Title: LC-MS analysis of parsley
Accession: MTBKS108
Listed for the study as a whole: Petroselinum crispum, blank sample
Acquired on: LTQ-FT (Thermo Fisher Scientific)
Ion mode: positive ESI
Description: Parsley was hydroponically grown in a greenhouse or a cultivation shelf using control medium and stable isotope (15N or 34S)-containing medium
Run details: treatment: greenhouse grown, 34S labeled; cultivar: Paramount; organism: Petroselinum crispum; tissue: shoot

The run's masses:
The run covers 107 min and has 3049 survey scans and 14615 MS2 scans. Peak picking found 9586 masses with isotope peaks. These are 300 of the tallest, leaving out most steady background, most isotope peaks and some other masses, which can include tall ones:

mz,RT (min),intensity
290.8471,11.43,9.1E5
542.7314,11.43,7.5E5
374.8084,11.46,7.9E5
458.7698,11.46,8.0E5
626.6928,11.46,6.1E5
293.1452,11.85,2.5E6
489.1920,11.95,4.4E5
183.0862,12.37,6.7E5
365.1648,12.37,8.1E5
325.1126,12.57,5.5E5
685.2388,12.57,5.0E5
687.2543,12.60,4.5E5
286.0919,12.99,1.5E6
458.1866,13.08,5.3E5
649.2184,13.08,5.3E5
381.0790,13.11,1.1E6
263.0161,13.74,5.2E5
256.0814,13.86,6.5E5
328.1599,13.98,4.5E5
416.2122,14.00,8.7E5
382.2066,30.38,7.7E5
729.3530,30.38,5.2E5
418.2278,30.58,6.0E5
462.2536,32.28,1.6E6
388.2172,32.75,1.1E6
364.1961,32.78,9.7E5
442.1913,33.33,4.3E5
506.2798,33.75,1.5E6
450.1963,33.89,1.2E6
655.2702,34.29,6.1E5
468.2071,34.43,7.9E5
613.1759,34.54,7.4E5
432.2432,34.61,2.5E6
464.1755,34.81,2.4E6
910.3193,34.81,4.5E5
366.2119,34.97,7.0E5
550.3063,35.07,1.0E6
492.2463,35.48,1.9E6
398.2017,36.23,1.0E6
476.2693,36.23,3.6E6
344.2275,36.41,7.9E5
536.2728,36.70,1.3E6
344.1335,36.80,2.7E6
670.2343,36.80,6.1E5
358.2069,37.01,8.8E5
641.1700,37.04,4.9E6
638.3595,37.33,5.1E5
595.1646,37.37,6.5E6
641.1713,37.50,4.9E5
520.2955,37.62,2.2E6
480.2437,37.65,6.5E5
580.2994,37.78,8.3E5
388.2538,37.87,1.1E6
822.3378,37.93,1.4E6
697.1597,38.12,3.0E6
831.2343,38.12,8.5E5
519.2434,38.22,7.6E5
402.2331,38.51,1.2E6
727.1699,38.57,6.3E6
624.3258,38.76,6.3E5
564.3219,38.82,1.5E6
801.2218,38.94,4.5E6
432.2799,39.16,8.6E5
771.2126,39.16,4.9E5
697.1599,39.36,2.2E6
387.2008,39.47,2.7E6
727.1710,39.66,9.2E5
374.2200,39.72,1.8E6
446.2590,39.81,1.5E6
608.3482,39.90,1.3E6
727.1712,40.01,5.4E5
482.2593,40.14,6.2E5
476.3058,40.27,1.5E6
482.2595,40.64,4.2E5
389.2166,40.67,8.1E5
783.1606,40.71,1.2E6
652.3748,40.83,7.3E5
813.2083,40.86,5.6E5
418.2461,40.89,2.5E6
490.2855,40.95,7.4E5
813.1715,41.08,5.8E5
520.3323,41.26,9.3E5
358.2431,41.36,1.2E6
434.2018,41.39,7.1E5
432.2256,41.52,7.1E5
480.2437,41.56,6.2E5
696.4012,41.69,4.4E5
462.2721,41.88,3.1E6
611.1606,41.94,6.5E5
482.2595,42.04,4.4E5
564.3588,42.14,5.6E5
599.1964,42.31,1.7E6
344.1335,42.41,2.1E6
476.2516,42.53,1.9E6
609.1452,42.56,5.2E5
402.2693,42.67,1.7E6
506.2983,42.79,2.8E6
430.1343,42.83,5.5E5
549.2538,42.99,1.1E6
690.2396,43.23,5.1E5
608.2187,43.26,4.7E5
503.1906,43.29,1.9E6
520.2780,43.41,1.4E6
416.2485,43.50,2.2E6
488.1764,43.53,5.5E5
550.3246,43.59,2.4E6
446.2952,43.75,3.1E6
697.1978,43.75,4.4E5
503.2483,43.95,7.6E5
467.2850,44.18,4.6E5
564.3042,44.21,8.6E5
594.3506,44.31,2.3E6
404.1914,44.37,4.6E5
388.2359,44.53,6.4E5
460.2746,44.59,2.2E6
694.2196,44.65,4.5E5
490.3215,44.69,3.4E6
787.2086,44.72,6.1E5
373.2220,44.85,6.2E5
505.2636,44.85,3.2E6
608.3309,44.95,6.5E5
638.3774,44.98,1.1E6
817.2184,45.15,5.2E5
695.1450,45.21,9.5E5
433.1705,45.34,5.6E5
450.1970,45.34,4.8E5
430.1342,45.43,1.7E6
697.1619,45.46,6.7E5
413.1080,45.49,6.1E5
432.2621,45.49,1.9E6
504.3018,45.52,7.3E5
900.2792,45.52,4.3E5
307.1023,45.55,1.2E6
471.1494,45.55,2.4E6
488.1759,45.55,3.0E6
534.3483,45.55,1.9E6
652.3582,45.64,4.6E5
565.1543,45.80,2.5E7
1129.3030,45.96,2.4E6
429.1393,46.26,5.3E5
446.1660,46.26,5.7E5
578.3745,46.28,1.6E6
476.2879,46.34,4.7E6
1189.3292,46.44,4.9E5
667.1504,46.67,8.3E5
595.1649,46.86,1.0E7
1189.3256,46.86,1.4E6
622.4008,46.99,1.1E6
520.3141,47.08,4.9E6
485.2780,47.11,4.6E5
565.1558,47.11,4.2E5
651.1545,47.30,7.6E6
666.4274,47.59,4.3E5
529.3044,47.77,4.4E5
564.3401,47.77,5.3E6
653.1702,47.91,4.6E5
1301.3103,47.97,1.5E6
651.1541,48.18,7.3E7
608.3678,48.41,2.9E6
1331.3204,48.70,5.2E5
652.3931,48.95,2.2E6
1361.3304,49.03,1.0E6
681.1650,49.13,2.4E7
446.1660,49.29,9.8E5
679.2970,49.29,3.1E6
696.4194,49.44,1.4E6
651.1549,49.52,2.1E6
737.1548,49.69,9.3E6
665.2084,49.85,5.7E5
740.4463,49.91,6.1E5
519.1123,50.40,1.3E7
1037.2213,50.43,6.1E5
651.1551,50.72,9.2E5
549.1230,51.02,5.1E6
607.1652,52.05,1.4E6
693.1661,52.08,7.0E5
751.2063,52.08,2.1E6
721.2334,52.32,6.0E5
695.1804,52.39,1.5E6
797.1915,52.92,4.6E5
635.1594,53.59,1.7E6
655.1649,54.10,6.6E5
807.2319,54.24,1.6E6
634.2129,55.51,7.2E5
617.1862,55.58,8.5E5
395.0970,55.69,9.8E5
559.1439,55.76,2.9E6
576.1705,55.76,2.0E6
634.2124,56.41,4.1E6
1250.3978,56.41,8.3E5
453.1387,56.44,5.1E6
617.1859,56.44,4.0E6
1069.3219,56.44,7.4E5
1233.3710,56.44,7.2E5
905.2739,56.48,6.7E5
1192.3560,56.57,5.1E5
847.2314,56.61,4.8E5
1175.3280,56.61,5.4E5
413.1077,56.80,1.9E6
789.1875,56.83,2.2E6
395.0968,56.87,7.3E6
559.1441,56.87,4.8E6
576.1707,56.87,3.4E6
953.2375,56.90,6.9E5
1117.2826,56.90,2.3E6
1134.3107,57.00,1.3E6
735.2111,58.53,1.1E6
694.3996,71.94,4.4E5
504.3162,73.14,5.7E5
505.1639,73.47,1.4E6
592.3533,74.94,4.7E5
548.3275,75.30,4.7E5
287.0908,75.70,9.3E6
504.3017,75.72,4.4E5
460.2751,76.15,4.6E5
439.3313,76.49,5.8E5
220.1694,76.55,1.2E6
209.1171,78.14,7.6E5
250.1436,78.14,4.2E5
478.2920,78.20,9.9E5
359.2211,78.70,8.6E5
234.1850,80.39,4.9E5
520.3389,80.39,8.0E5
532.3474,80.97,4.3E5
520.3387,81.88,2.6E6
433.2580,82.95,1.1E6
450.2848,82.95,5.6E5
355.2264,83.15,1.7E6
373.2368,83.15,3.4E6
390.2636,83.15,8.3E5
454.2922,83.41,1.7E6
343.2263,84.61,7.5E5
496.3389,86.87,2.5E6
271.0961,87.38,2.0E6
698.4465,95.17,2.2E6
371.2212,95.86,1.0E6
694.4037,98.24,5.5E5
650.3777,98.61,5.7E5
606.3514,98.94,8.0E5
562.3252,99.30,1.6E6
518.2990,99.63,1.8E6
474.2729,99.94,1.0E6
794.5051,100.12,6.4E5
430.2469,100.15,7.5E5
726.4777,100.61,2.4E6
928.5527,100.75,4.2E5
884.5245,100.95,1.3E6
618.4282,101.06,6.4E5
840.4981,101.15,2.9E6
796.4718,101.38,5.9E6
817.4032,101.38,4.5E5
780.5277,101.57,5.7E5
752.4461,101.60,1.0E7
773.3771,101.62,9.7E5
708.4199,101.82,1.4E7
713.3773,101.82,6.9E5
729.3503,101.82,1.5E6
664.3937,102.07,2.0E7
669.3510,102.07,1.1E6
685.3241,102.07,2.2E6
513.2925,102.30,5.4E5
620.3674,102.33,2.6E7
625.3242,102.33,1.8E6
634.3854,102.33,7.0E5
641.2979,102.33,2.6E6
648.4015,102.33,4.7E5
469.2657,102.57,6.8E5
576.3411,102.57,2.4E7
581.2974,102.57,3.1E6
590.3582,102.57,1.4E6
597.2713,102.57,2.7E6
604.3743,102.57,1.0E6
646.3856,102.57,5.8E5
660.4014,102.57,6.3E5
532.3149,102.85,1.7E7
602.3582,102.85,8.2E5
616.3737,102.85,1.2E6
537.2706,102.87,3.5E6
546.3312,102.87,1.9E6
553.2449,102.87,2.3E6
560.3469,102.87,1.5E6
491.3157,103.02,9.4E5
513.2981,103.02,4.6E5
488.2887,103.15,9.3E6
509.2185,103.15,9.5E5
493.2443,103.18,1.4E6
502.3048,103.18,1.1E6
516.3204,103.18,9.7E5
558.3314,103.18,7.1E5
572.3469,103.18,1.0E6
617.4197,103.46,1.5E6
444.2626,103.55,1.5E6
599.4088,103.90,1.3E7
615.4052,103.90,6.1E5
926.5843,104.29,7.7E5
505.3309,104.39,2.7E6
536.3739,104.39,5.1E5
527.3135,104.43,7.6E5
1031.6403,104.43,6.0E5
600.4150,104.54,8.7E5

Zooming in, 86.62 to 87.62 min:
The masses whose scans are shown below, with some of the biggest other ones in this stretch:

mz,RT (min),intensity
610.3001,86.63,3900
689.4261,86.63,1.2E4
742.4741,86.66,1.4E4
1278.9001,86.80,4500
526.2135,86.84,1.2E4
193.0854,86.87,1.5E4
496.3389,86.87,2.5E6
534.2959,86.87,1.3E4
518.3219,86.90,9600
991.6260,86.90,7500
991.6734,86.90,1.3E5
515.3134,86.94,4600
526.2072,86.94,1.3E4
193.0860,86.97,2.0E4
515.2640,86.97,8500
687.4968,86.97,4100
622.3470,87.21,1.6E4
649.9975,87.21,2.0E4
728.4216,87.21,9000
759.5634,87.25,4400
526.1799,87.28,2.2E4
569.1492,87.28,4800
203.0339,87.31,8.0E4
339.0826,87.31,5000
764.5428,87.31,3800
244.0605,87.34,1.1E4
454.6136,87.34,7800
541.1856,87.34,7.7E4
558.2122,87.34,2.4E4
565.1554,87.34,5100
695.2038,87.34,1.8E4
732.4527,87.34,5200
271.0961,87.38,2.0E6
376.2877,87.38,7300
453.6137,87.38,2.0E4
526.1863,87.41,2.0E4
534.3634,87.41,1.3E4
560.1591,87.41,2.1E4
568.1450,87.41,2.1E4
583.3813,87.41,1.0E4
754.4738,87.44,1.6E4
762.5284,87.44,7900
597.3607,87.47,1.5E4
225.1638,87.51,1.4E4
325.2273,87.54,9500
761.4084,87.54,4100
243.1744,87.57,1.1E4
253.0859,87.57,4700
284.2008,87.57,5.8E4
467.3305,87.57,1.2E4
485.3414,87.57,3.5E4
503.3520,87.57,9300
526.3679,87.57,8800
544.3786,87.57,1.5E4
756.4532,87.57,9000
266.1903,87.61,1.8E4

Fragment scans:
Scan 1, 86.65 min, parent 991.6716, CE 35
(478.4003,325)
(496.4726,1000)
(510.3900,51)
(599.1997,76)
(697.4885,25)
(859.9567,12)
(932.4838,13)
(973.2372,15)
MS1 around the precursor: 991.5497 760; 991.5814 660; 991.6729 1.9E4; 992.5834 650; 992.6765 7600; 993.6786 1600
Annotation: Tentatively the lipid LPC 16:0 (C24H50NO7P, [2M+H]+). Another ion of the same compound would help confirm this.
Peak assignments: 478.4003 C26H57NO4P+; 496.4726 C31H62NO3+; 510.3900 C26H57NO6P+

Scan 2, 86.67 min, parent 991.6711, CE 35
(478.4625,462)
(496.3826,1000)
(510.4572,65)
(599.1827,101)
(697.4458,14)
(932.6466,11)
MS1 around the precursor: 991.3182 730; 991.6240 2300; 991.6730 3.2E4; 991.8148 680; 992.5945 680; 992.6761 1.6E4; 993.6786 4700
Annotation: Tentatively the lipid LPC 16:0 (C24H50NO7P, [2M+H]+). Another ion of the same compound would help confirm this.
Peak assignments: 478.4625 C31H60NO2+

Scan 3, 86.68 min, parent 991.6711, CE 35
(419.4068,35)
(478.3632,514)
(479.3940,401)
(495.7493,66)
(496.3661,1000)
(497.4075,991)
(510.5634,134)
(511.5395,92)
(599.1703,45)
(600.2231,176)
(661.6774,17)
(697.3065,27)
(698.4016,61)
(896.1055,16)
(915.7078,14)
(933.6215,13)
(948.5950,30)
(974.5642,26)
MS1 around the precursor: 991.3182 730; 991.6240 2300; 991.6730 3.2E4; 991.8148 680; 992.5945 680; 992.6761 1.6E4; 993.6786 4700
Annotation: Tentatively the lipid LPC 16:0 (C24H50NO7P, [2M+H]+). Another ion of the same compound would help confirm this.
Peak assignments: 497.4075 C25H58N2O5P+; 698.4016 C29H66NO13P2+

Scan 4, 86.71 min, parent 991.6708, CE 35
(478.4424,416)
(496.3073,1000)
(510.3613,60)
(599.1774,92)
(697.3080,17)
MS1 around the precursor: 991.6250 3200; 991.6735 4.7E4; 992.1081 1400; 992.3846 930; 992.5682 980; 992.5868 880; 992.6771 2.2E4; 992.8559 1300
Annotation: Best ion formula, uncertain: C48H101N2O14P2+.
Peak assignments: 496.3073 C30H42NO5+

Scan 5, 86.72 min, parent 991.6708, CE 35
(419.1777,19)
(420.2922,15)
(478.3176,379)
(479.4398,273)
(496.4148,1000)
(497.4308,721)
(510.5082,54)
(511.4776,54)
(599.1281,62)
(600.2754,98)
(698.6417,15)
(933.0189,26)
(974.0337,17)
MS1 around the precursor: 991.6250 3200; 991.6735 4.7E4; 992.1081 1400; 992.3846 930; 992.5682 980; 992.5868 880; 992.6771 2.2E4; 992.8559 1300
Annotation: Probably LPC 16:0, C24H50NO7P, as [2M+H]+. Another ion of the same compound would help confirm this.
Peak assignments: 478.3176 C27H44NO6+; 497.4308 C29H57N2O4+

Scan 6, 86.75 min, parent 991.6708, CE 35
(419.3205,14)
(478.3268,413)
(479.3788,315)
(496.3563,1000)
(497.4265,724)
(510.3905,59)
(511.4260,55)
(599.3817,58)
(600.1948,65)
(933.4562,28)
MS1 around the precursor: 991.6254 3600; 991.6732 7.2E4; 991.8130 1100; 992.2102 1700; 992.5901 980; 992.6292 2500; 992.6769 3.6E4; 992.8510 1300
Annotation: Ion formula C48H101N2O14P2+; adduct and structure open. Likely class: Glycerophospholipids. Another ion of the same compound would help confirm this.
Peak assignments: 510.3905 C26H57NO6P+; 599.3817 C29H61O8P2+

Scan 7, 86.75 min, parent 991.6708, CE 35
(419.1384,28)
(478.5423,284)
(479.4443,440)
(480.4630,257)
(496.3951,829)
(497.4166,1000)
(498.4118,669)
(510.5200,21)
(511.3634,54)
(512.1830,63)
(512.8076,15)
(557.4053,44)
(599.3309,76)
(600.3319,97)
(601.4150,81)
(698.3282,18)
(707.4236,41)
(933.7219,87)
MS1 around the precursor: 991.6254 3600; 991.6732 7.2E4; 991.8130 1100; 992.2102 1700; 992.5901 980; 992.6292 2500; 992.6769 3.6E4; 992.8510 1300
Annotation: Probably LPC 16:0, C24H50NO7P, as [2M+H]+. Another ion of the same compound would help confirm this.
Peak assignments: 479.4443 C31H59O3+; 496.3951 C36H50N+; 557.4053 C31H57O8+; 707.4236 C32H69O12P2+

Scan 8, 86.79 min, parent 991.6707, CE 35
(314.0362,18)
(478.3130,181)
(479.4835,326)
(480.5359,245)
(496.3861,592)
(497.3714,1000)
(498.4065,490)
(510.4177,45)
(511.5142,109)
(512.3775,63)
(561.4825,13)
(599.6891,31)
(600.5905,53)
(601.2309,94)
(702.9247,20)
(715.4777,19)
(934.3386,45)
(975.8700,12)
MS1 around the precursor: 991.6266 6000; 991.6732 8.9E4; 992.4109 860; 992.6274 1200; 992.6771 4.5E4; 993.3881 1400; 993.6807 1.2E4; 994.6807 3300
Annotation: Tentatively the lipid LPC 16:0 (C24H50NO7P, [2M+H]+). Another ion of the same compound would help confirm this.
Peak assignments: 479.4835 C32H63O2+; 496.3861 C25H54NO8+; 497.3714 C24H54N2O6P+; 498.4065 C29H57NO3P+; 600.5905 C37H78NO4+

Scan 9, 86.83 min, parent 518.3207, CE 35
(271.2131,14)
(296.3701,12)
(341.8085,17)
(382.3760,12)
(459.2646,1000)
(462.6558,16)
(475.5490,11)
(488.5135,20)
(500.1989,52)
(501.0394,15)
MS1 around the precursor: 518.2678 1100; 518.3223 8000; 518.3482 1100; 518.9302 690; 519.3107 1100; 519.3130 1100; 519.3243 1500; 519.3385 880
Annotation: Ion formula C24H50NNaO7P+; adduct and structure open. Another ion of the same compound would help confirm this. Much of the strong signal is not assigned to this ion.

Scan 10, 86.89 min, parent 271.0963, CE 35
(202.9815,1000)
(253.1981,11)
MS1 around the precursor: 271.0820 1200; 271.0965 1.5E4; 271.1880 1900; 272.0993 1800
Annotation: Ion formula C16H15O4+; adduct and structure open. This scan alone may not settle the call. Much of the strong signal is not assigned to this ion.

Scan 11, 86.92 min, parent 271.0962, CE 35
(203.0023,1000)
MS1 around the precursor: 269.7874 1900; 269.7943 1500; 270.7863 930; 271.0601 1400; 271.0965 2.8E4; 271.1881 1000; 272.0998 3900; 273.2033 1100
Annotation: Ion formula C16H15O4+; adduct and structure open. This scan alone may not settle the call. Much of the strong signal is not assigned to this ion.

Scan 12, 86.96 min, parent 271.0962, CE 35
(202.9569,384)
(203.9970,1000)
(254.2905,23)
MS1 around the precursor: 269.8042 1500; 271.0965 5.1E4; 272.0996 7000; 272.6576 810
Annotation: Ion formula C16H15O4+; adduct and structure open. This scan alone may not settle the call. Much of the strong signal is not assigned to this ion.

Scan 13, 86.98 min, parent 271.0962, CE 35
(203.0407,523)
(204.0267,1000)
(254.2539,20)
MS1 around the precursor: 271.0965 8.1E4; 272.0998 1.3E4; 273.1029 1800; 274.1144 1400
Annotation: Ion formula C16H15O4+; adduct and structure open. This scan alone may not settle the call. Much of the strong signal is not assigned to this ion.

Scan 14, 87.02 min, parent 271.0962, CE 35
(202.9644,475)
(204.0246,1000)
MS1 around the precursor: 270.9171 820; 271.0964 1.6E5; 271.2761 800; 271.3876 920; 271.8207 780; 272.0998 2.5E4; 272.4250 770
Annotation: Ion formula C16H15O4+; adduct and structure open. This scan alone may not settle the call. Much of the strong signal is not assigned to this ion.

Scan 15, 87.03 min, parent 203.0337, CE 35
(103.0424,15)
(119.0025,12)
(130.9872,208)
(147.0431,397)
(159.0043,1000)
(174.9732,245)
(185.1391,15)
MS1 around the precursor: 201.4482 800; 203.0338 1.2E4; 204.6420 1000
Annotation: Ion formula C11H7O4+; adduct and structure open. This scan alone may not settle the call. Much of the strong signal is not assigned to this ion.

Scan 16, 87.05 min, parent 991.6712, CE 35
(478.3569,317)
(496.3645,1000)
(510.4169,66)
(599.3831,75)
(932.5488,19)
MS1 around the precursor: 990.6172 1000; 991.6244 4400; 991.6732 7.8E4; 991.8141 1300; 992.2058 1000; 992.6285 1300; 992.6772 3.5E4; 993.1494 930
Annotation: Best ion formula, uncertain: C48H101N2O14P2+. Another ion of the same compound would help confirm this.
Peak assignments: 478.3569 C25H54NO3P2+; 496.3645 C28H50NO6+; 510.4169 C30H56NO5+; 599.3831 C29H61O8P2+

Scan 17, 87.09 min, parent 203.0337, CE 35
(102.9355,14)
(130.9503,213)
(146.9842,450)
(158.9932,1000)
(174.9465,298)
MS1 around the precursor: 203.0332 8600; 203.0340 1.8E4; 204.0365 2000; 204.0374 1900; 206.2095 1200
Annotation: Likely inorganic or metal-containing ion.

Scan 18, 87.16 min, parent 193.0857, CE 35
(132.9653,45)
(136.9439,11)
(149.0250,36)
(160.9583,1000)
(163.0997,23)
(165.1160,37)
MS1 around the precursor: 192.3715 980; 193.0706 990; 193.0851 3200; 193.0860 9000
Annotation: Ion formula C11H13O3+; adduct and structure open. This scan alone may not settle the call. Much of the strong signal is not assigned to this ion.

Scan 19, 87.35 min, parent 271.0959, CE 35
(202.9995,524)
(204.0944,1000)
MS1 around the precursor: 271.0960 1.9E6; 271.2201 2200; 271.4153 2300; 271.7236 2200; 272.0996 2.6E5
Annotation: Best ion formula, uncertain: C16H15O4+. This scan alone may not settle the call.

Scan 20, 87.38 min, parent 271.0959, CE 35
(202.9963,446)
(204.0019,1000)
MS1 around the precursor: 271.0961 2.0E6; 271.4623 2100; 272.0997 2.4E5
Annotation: Best ion formula, uncertain: C16H15O4+. This scan alone may not settle the call. Much of the strong signal is not assigned to this ion.

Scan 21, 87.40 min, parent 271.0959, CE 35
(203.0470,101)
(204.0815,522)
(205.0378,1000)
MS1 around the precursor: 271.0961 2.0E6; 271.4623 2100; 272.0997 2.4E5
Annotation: Ion formula C16H15O4+; adduct and structure open. This scan alone may not settle the call. Much of the strong signal is not assigned to this ion.

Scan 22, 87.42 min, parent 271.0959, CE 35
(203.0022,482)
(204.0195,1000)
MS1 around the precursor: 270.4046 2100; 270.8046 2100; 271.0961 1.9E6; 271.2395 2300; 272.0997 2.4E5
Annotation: Best ion formula, uncertain: C16H15O4+. This scan alone may not settle the call.

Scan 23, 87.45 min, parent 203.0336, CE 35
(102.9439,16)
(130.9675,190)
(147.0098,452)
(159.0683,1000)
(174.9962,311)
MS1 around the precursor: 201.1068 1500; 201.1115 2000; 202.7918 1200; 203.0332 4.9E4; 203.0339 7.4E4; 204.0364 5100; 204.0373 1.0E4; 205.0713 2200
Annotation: Ion formula C11H7O4+; adduct and structure open. This scan alone may not settle the call. Much of the strong signal is not assigned to this ion.

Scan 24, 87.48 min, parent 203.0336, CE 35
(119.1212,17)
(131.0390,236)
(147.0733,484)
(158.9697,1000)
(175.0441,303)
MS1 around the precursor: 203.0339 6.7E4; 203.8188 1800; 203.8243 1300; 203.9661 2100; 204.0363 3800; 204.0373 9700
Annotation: Ion formula C11H7O4+; adduct and structure open. This scan alone may not settle the call. Much of the strong signal is not assigned to this ion.

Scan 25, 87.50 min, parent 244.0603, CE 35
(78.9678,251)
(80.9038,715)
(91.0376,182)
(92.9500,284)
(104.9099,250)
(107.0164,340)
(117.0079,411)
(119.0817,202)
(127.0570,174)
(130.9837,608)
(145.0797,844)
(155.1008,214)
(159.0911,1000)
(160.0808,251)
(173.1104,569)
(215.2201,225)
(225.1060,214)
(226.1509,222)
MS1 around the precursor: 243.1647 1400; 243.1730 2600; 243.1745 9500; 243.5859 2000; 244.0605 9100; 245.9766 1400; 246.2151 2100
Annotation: Best ion formula, uncertain: C13H10NO4+. Another ion of the same compound would help confirm this. Much of the strong signal is not assigned to this ion.

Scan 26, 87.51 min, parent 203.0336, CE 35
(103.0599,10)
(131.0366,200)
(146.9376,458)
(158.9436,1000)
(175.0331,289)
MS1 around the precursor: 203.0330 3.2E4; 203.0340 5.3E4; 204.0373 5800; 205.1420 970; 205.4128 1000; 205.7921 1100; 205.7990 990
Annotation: Likely inorganic or metal-containing ion.

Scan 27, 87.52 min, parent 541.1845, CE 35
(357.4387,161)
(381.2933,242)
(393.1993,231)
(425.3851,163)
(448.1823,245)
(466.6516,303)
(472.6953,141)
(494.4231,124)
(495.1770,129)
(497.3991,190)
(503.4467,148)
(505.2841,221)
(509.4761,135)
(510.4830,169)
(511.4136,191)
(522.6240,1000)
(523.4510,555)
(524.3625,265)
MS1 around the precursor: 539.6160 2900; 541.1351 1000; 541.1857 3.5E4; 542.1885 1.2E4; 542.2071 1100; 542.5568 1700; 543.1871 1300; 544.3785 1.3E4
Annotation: Best ion formula, uncertain: C32H29O8+. Another ion of the same compound would help confirm this. Much of the strong signal is not assigned to this ion.

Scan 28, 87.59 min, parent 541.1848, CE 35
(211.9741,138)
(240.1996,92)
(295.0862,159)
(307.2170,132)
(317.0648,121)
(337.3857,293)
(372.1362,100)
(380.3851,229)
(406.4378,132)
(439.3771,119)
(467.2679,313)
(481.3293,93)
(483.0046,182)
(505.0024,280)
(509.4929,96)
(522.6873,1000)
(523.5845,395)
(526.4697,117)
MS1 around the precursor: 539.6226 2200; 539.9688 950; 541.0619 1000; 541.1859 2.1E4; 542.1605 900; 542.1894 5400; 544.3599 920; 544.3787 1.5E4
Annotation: Best ion formula, uncertain: C32H29O8+. Another ion of the same compound would help confirm this. Much of the strong signal is not assigned to this ion.

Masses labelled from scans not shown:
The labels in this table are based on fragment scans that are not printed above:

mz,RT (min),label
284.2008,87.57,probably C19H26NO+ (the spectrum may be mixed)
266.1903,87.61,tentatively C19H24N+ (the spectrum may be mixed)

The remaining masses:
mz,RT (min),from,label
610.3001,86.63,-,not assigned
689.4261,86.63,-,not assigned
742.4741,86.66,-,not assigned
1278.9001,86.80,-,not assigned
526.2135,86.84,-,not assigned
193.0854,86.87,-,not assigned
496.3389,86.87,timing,probably [M+H]+ of the molecule that gives 518.3219 (C24H50NO7P)
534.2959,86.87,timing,probably [M+K]+ of the molecule that gives 518.3219 (C24H50NO7P)
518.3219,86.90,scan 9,"probably C24H50NNaO7P+ (the spectrum may be mixed), which with 496.3389 and 534.2959 fits [M+Na]+ of C24H50NO7P"
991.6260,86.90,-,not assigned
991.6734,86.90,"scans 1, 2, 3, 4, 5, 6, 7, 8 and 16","likely LPC 16:0, C24H50NO7P [2M+H]+"
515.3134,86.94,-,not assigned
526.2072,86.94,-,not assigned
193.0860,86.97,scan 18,probably C11H13O3+ (the spectrum may be mixed)
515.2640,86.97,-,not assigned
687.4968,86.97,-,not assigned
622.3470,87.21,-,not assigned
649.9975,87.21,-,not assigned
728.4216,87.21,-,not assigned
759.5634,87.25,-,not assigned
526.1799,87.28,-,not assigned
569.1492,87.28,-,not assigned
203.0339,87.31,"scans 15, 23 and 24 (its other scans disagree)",probably C11H7O4+ (the spectrum may be mixed)
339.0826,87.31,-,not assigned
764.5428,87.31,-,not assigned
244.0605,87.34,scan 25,tentatively C13H10NO4+ (the spectrum may be mixed)
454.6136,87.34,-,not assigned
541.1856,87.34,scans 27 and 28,tentatively C32H29O8+ (the spectrum may be mixed)
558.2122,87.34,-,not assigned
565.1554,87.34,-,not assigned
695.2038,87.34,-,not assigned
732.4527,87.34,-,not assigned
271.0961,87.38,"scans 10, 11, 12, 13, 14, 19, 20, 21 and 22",probably C16H15O4+ (the spectrum may be mixed)
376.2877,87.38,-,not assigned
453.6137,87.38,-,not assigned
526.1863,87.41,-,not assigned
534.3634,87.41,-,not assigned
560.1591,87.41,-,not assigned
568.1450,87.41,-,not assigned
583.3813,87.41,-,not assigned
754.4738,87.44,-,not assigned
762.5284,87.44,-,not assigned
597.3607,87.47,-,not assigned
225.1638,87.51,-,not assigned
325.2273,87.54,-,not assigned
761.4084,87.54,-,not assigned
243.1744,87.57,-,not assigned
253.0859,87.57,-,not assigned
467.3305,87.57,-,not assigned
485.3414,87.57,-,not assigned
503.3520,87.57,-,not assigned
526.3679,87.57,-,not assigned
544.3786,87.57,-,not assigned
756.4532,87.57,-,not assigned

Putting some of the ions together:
- At 86.90 min, 3 masses probably come from one molecule, C24H50NO7P: 518.3219 [M+Na]+, 496.3389 [M+H]+ and 534.2959 [M+K]+.